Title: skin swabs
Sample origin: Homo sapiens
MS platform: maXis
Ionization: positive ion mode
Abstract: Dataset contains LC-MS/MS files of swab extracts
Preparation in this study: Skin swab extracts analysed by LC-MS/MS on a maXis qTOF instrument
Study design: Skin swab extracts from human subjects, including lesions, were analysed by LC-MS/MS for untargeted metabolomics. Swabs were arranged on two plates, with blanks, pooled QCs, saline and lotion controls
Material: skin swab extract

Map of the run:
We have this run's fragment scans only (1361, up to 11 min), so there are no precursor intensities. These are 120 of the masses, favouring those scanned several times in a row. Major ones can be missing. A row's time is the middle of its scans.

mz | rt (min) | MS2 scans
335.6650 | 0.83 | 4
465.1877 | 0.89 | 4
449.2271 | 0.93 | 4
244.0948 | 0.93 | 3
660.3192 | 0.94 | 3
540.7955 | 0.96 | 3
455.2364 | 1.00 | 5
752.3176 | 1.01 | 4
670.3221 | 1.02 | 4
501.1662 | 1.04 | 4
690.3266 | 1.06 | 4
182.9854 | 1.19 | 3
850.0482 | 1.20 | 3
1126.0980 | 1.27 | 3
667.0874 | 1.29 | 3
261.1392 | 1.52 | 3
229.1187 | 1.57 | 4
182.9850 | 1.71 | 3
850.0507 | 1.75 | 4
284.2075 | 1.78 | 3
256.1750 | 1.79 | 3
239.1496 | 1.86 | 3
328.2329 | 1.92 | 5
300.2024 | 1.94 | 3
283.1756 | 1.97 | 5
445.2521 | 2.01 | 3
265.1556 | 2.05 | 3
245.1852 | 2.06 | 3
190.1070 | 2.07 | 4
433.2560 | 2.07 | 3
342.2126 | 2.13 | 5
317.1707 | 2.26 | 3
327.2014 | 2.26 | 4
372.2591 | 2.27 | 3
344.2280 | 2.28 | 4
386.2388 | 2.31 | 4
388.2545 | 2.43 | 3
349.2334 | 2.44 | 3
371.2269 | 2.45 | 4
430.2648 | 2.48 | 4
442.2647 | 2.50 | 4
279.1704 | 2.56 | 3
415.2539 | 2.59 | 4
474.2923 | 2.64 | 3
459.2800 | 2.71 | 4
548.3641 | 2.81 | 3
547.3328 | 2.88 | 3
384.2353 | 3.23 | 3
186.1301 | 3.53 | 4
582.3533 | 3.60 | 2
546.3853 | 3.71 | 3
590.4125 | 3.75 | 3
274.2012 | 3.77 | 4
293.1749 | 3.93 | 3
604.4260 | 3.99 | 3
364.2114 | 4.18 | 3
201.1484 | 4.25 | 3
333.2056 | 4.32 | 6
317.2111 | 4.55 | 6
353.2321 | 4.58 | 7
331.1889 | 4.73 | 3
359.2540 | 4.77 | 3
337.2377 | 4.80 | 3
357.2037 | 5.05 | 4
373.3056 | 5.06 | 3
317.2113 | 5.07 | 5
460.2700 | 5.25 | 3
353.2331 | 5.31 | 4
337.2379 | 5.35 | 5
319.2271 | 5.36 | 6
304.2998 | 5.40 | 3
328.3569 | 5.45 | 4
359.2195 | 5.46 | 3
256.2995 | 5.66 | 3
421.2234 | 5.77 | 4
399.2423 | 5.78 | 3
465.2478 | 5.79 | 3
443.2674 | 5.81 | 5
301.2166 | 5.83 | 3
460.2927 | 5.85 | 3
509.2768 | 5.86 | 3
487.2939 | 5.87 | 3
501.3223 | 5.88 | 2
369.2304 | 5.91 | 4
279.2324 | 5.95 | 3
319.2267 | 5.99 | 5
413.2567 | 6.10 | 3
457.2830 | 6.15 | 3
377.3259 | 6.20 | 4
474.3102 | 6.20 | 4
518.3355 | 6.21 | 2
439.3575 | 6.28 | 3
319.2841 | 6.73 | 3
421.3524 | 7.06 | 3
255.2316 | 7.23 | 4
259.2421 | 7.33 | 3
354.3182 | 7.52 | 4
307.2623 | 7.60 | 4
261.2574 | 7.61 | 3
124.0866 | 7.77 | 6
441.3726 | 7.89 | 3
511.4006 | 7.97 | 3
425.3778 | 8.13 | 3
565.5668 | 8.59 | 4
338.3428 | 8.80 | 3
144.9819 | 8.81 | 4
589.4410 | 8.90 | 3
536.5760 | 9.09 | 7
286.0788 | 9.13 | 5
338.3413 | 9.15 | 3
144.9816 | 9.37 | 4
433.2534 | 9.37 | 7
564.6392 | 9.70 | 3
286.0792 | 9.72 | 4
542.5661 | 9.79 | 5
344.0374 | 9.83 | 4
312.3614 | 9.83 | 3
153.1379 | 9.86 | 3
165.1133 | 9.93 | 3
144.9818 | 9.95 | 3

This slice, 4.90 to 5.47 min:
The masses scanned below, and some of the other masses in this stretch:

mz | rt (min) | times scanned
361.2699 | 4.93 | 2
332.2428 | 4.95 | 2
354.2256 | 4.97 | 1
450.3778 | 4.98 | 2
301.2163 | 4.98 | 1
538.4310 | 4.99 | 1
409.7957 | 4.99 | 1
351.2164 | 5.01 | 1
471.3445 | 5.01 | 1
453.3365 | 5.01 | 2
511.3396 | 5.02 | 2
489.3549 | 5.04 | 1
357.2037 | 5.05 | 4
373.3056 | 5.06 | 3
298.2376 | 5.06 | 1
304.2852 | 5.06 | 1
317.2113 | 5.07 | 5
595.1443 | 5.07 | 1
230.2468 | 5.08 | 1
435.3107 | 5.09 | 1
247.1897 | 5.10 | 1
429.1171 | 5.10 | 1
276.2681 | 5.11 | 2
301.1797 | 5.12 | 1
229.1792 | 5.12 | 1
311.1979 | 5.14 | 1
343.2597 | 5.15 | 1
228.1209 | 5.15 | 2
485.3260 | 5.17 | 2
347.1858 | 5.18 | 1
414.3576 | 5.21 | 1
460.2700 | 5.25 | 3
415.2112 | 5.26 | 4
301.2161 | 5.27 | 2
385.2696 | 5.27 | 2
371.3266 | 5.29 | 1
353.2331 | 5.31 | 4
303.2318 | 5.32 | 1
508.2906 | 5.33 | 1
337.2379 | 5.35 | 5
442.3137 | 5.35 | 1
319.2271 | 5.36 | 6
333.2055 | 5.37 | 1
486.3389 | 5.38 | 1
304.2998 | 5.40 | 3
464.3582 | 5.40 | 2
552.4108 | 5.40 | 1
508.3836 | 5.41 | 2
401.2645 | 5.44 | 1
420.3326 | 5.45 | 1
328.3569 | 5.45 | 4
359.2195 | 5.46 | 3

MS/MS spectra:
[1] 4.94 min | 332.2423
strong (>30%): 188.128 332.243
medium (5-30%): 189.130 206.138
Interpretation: Fragments: 206.138 C9H20NO4+, 188.128 C9H18NO3+. C17H34NO5+; most likely C17H33NO5 as [M+H]+. No structure assigned. Class: Fatty Acyls.
Ranked candidates for C17H33NO5 [M+H]+:
  CCCCCCCC(=O)OCCCNC(=O)C(O)C(C)(C)CO (in silico) 18%
  none of these 82%

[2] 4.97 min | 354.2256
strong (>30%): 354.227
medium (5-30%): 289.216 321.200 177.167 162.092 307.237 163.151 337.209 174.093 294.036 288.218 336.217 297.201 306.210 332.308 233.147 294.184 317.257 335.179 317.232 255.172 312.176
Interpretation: Comes out with scan 1, and together they fit one molecule, C17H33NO5, as [M+H]+ there and [M+Na]+ here. The ion is then C17H33NNaO5+.

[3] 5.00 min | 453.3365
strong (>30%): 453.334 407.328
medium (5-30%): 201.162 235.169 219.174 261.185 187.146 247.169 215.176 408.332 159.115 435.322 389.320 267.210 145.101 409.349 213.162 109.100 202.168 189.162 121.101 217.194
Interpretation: Mass differences fit H2O to 435.322, CO2 to 409.349, CH2O2 to 407.328, CH2O2 + H2O to 389.320. Fragment formulas: 407.328 C29H43O+, 235.169 C15H23O2+, 219.174 C15H23O+, 201.162 C15H21+. [M+H-H2O]+ of C30H46O4; best candidate, uncertain: C=C(C)C1CCC2(C(=O)O)CCC3(C)C(CCC4C5(C)CCC(=O)C(C)(C)C5C(O)CC43C)C12.
Ranked candidates:
  C=C(C)C1CCC2(C(=O)O)CCC3(C)C(CCC4C5(C)CCC(=O)C(C)(C)C5C(O)CC43C)C12 as [M+H-H2O]+ 50%
  CC1(C)CCC2(C(=O)O)CCC3(C)C(=C2C1)C=CC1C2(C)CCC(=O)C(C)(C)C2CCC13C as [M+H]+ 11%
  CC1CCC2(C(=O)O)CCC3(C)C(=C2C1C)C=CC1C2(C)CCC(=O)C(C)(C)C2CCC13C as [M+H]+ 7%
  Sculponeatic acid, CC1(C)C=C(CO)C2(C)C1CCC1(C)C2CC=C2C3C(O)C(C)(C)CCC3(C(=O)O)CCC21C as [M+H-H2O]+ 4%
  none of these 28%

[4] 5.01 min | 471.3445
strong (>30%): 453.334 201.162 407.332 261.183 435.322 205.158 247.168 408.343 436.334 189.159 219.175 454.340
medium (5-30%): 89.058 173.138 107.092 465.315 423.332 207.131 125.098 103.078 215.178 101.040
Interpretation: Elutes with scan 3, and the two masses fit one molecule, C30H46O4, as [M+H-H2O]+ there and [M+H]+ here. Going by this scan only: Mass differences fit H2O to 453.334, 2 H2O to 435.322, CH2O2 + H2O to 407.332. Small ions: 125.098 C8H13O+. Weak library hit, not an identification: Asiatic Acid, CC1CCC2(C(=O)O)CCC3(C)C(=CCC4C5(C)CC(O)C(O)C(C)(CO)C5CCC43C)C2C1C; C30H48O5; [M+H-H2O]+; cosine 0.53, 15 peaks.

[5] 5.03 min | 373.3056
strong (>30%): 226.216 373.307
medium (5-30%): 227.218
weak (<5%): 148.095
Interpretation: Tentatively CCCCCCCCCCCC(=O)NCCN(CCO)CCC(=O)OC or a related isomer (C20H40N2O4, [M+H]+).
Ranked candidates for C20H40N2O4 [M+H]+:
  CCCCCCCCCCCC(=O)NCCN(CCO)CCC(=O)OC 36%
  CCCCCCCCCCCC(=O)NCCN(CCO)CCOC(C)=O (in silico) 4%
  CCCCCCCCCCCC(=O)NCCN(CCO)CCCC(=O)O 4%
  none of these 56%

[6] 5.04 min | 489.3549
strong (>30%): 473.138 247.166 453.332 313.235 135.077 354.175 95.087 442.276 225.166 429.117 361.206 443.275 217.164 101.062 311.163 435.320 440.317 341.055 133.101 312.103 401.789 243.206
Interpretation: Mass differences fit 2 H2O to 453.332, 3 H2O to 435.320. Tentative composition C30H49O5+. A better scan would help confirm this. Some main peaks are unassigned, so the spectrum may be mixed.

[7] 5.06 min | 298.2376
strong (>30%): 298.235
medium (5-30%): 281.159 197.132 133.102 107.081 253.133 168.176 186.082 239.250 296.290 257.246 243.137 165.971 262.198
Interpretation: Tentative composition C17H32NO3+. A better scan would help confirm this.

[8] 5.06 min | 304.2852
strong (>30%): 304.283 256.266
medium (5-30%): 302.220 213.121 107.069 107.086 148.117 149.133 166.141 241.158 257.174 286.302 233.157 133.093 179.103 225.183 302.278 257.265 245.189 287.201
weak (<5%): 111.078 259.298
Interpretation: Small ions: 107.069 C4H11O3+.

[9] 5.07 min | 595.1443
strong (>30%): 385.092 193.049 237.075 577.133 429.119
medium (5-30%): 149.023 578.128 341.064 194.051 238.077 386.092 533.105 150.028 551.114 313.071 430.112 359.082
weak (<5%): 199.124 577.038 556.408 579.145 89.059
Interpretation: Mass differences fit H2O to 577.133. [M+H]+ of C30H26O13; best candidate, uncertain: O=C(O)c1ccc(C(=O)OCCOC(=O)c2ccc(C(=O)OCCOC(=O)c3ccc(C(=O)OCCO)cc3)cc2)cc1.
Ranked candidates for C30H26O13 [M+H]+:
  O=C(O)c1ccc(C(=O)OCCOC(=O)c2ccc(C(=O)OCCOC(=O)c3ccc(C(=O)OCCO)cc3)cc2)cc1 59%
  none of these 41%

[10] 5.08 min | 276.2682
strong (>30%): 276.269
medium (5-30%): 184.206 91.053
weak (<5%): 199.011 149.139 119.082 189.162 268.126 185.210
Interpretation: Tentatively Benzyl-dimethyl-decylammonium, CCCCCCCCCC[N+](C)(C)Cc1ccccc1 or a related isomer (C19H34N, [M]+). Class: Benzene and substituted derivatives.

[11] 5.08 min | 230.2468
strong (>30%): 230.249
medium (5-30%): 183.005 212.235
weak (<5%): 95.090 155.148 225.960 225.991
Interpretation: Mass differences fit H2O to 212.235. Tentative composition C14H32NO+.

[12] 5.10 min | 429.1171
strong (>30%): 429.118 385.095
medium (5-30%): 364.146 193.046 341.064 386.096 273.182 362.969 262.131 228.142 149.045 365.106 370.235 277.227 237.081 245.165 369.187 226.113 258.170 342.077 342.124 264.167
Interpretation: Tentative composition C22H21O9+. This ion alone may not settle the call.

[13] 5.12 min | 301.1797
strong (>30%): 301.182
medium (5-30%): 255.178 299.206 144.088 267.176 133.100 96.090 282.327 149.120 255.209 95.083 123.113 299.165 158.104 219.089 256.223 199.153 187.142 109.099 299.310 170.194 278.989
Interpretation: Tentative composition C19H25O3+. A better scan would help confirm this.

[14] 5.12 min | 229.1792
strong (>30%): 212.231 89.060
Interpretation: Tentative composition C13H25O3+. A better scan would help confirm this.

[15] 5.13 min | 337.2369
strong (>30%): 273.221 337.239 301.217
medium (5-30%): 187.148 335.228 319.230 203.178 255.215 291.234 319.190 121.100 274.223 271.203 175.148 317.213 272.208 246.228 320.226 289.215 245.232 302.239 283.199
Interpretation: Peaks explained: 319.230 C20H31O3+, 301.217 C20H29O2+, 273.221 C19H29O+, 187.148 C14H19+. Composition C20H33O4+; not identified further.

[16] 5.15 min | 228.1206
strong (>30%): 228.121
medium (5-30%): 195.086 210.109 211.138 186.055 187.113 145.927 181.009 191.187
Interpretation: Mass differences fit H2O to 210.109. Composition C9H19NNaO4+; not identified further. This ion alone may not settle the call.

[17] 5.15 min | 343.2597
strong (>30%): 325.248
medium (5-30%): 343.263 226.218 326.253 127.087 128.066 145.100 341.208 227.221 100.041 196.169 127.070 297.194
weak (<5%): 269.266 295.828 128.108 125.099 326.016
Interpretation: Mass differences fit H2O to 325.248. C18H35N2O4+; most likely C18H34N2O4 as [M+H]+. No structure assigned. Class: Carboxylic acids and derivatives. A better scan would help confirm this.

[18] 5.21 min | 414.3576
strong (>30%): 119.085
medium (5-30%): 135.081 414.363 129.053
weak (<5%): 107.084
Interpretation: Tentative composition C24H48NO4+. A better scan would help confirm this.

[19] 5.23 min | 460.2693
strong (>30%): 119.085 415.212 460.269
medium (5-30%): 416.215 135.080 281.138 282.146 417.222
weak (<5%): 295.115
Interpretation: Mass differences fit C2H7N to 415.212. Tentative composition C26H38NO6+.

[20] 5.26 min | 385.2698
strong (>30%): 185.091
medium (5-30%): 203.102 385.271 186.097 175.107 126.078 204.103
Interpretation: Tentative formulas, best first: C20H37N2O5+, score 0.27.

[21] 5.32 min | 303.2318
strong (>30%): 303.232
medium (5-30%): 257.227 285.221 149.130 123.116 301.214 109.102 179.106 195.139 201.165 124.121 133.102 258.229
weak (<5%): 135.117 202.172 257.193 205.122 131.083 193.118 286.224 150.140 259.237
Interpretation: Composition C20H31O2+; not identified further. Class: Prenol lipids.
Ranked candidates for C20H30O2 [M+H]+:
  (5xi,9xi,13alpha)-Pimara-7,15-dien-18-oic acid, C=CC1(C)CCC2C(=CCC3C(C)(C(=O)O)CCCC23C)C1 6%
  C=CC1(C)C=C2CCC3C(C)(C(=O)O)CCCC3(C)C2CC1 5%
  none of these 89%

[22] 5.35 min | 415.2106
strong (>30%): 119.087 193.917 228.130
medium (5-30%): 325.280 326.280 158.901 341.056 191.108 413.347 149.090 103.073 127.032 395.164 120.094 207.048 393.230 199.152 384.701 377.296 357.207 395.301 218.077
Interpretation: Tentative composition C24H31O6+. A better scan would help confirm this. Some main peaks are unassigned, so the spectrum may be mixed.

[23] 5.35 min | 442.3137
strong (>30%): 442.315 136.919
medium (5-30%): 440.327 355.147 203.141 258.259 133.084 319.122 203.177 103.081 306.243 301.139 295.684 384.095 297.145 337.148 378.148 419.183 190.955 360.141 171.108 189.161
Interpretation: Composition C22H45NNaO6+; not identified further. This ion alone may not settle the call. Some main peaks are unassigned, so the spectrum may be mixed.

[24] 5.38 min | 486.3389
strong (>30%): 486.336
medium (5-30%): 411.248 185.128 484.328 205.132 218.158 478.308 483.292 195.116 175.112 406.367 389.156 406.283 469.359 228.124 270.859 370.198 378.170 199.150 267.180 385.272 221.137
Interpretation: Composition C24H49NNaO7+; not identified further. This ion alone may not settle the call.

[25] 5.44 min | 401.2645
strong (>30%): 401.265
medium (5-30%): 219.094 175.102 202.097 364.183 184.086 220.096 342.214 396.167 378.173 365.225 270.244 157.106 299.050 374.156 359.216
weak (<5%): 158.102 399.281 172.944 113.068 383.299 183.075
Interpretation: Mass differences fit C3H6 to 359.216.

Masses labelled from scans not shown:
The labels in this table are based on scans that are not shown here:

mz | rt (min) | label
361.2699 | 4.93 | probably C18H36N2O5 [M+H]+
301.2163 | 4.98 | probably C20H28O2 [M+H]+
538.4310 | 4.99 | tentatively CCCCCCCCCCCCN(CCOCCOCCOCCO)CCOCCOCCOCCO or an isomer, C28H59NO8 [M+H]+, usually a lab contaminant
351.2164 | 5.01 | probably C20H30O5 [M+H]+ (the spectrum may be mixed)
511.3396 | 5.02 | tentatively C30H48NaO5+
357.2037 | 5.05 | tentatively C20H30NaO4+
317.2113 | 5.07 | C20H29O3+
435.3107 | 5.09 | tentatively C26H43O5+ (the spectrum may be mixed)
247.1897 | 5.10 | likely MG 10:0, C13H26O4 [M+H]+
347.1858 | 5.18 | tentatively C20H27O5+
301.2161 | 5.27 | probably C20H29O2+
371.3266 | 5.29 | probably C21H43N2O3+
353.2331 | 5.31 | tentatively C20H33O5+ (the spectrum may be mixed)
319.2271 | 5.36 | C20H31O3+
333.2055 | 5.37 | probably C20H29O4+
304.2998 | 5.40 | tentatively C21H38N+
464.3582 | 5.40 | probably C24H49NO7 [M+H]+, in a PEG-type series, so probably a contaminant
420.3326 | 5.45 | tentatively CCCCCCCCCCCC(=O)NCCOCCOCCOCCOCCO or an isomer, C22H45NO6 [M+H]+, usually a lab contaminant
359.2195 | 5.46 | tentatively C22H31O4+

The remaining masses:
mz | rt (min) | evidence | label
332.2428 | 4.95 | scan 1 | probably C17H33NO5 [M+H]+
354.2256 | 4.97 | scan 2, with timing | probably [M+Na]+ of the molecule that gives 332.2428 (C17H33NO5)
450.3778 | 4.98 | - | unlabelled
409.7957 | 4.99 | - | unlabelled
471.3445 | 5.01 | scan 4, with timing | probably [M+H]+ of the molecule that gives 453.3365 (C30H46O4)
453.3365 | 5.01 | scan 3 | tentatively C=C(C)C1CCC2(C(=O)O)CCC3(C)C(CCC4C5(C)CCC(=O)C(C)(C)C5C(O)CC43C)C12, C30H46O4 [M+H-H2O]+
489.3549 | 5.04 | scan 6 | tentatively C30H49O5+ (the spectrum may be mixed)
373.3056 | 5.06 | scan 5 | tentatively CCCCCCCCCCCC(=O)NCCN(CCO)CCC(=O)OC or an isomer, C20H40N2O4 [M+H]+
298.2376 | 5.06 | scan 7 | tentatively C17H32NO3+
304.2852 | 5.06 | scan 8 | unlabelled
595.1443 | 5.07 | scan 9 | tentatively O=C(O)c1ccc(C(=O)OCCOC(=O)c2ccc(C(=O)OCCOC(=O)c3ccc(C(=O)OCCO)cc3)cc2)cc1, C30H26O13 [M+H]+, usually a lab contaminant
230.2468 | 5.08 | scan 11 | tentatively C14H32NO+
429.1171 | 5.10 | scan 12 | tentatively C22H21O9+
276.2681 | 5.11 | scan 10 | tentatively Benzyl-dimethyl-decylammonium or an isomer, C19H34N [M]+, usually a lab contaminant
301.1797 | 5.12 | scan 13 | tentatively C19H25O3+
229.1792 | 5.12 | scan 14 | tentatively C13H25O3+
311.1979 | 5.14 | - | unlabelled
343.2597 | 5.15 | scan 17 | probably C18H34N2O4 [M+H]+
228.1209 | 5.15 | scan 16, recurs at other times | probably C9H19NNaO4+ (perhaps background, or a peak's tail)
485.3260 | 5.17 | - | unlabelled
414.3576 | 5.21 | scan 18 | tentatively C24H48NO4+
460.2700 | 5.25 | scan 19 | tentatively C26H38NO6+
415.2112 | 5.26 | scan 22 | tentatively C24H31O6+ (the spectrum may be mixed)
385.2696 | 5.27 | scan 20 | unlabelled
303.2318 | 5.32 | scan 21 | C20H31O2+
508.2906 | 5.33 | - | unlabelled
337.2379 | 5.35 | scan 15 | C20H33O4+
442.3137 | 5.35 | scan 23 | probably C22H45NNaO6+ (the spectrum may be mixed)
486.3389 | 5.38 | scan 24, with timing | probably [M+Na]+ of the molecule that gives 464.3582 (C24H49NO7), in a PEG-type series, so probably a contaminant
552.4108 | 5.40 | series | likely an ethoxylated polymer, one of a series with steps of C2H4O
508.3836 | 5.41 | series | likely an ethoxylated polymer, one of a series with steps of C2H4O
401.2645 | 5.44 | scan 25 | unlabelled
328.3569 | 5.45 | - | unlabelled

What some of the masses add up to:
- At 4.95 min, 2 masses probably come from one molecule, C17H33NO5: 332.2428 [M+H]+ and 354.2256 [M+Na]+.
- At 5.01 min, 2 masses probably come from one molecule, tentatively C=C(C)C1CCC2(C(=O)O)CCC3(C)C(CCC4C5(C)CCC(=O)C(C)(C)C5C(O)CC43C)C12 (C30H46O4): 453.3365 [M+H-H2O]+ and 471.3445 [M+H]+.
- At 5.40 min, 2 masses probably come from one molecule, C24H49NO7, in a PEG-type series, so probably a contaminant: 464.3582 [M+H]+ and 486.3389 [M+Na]+.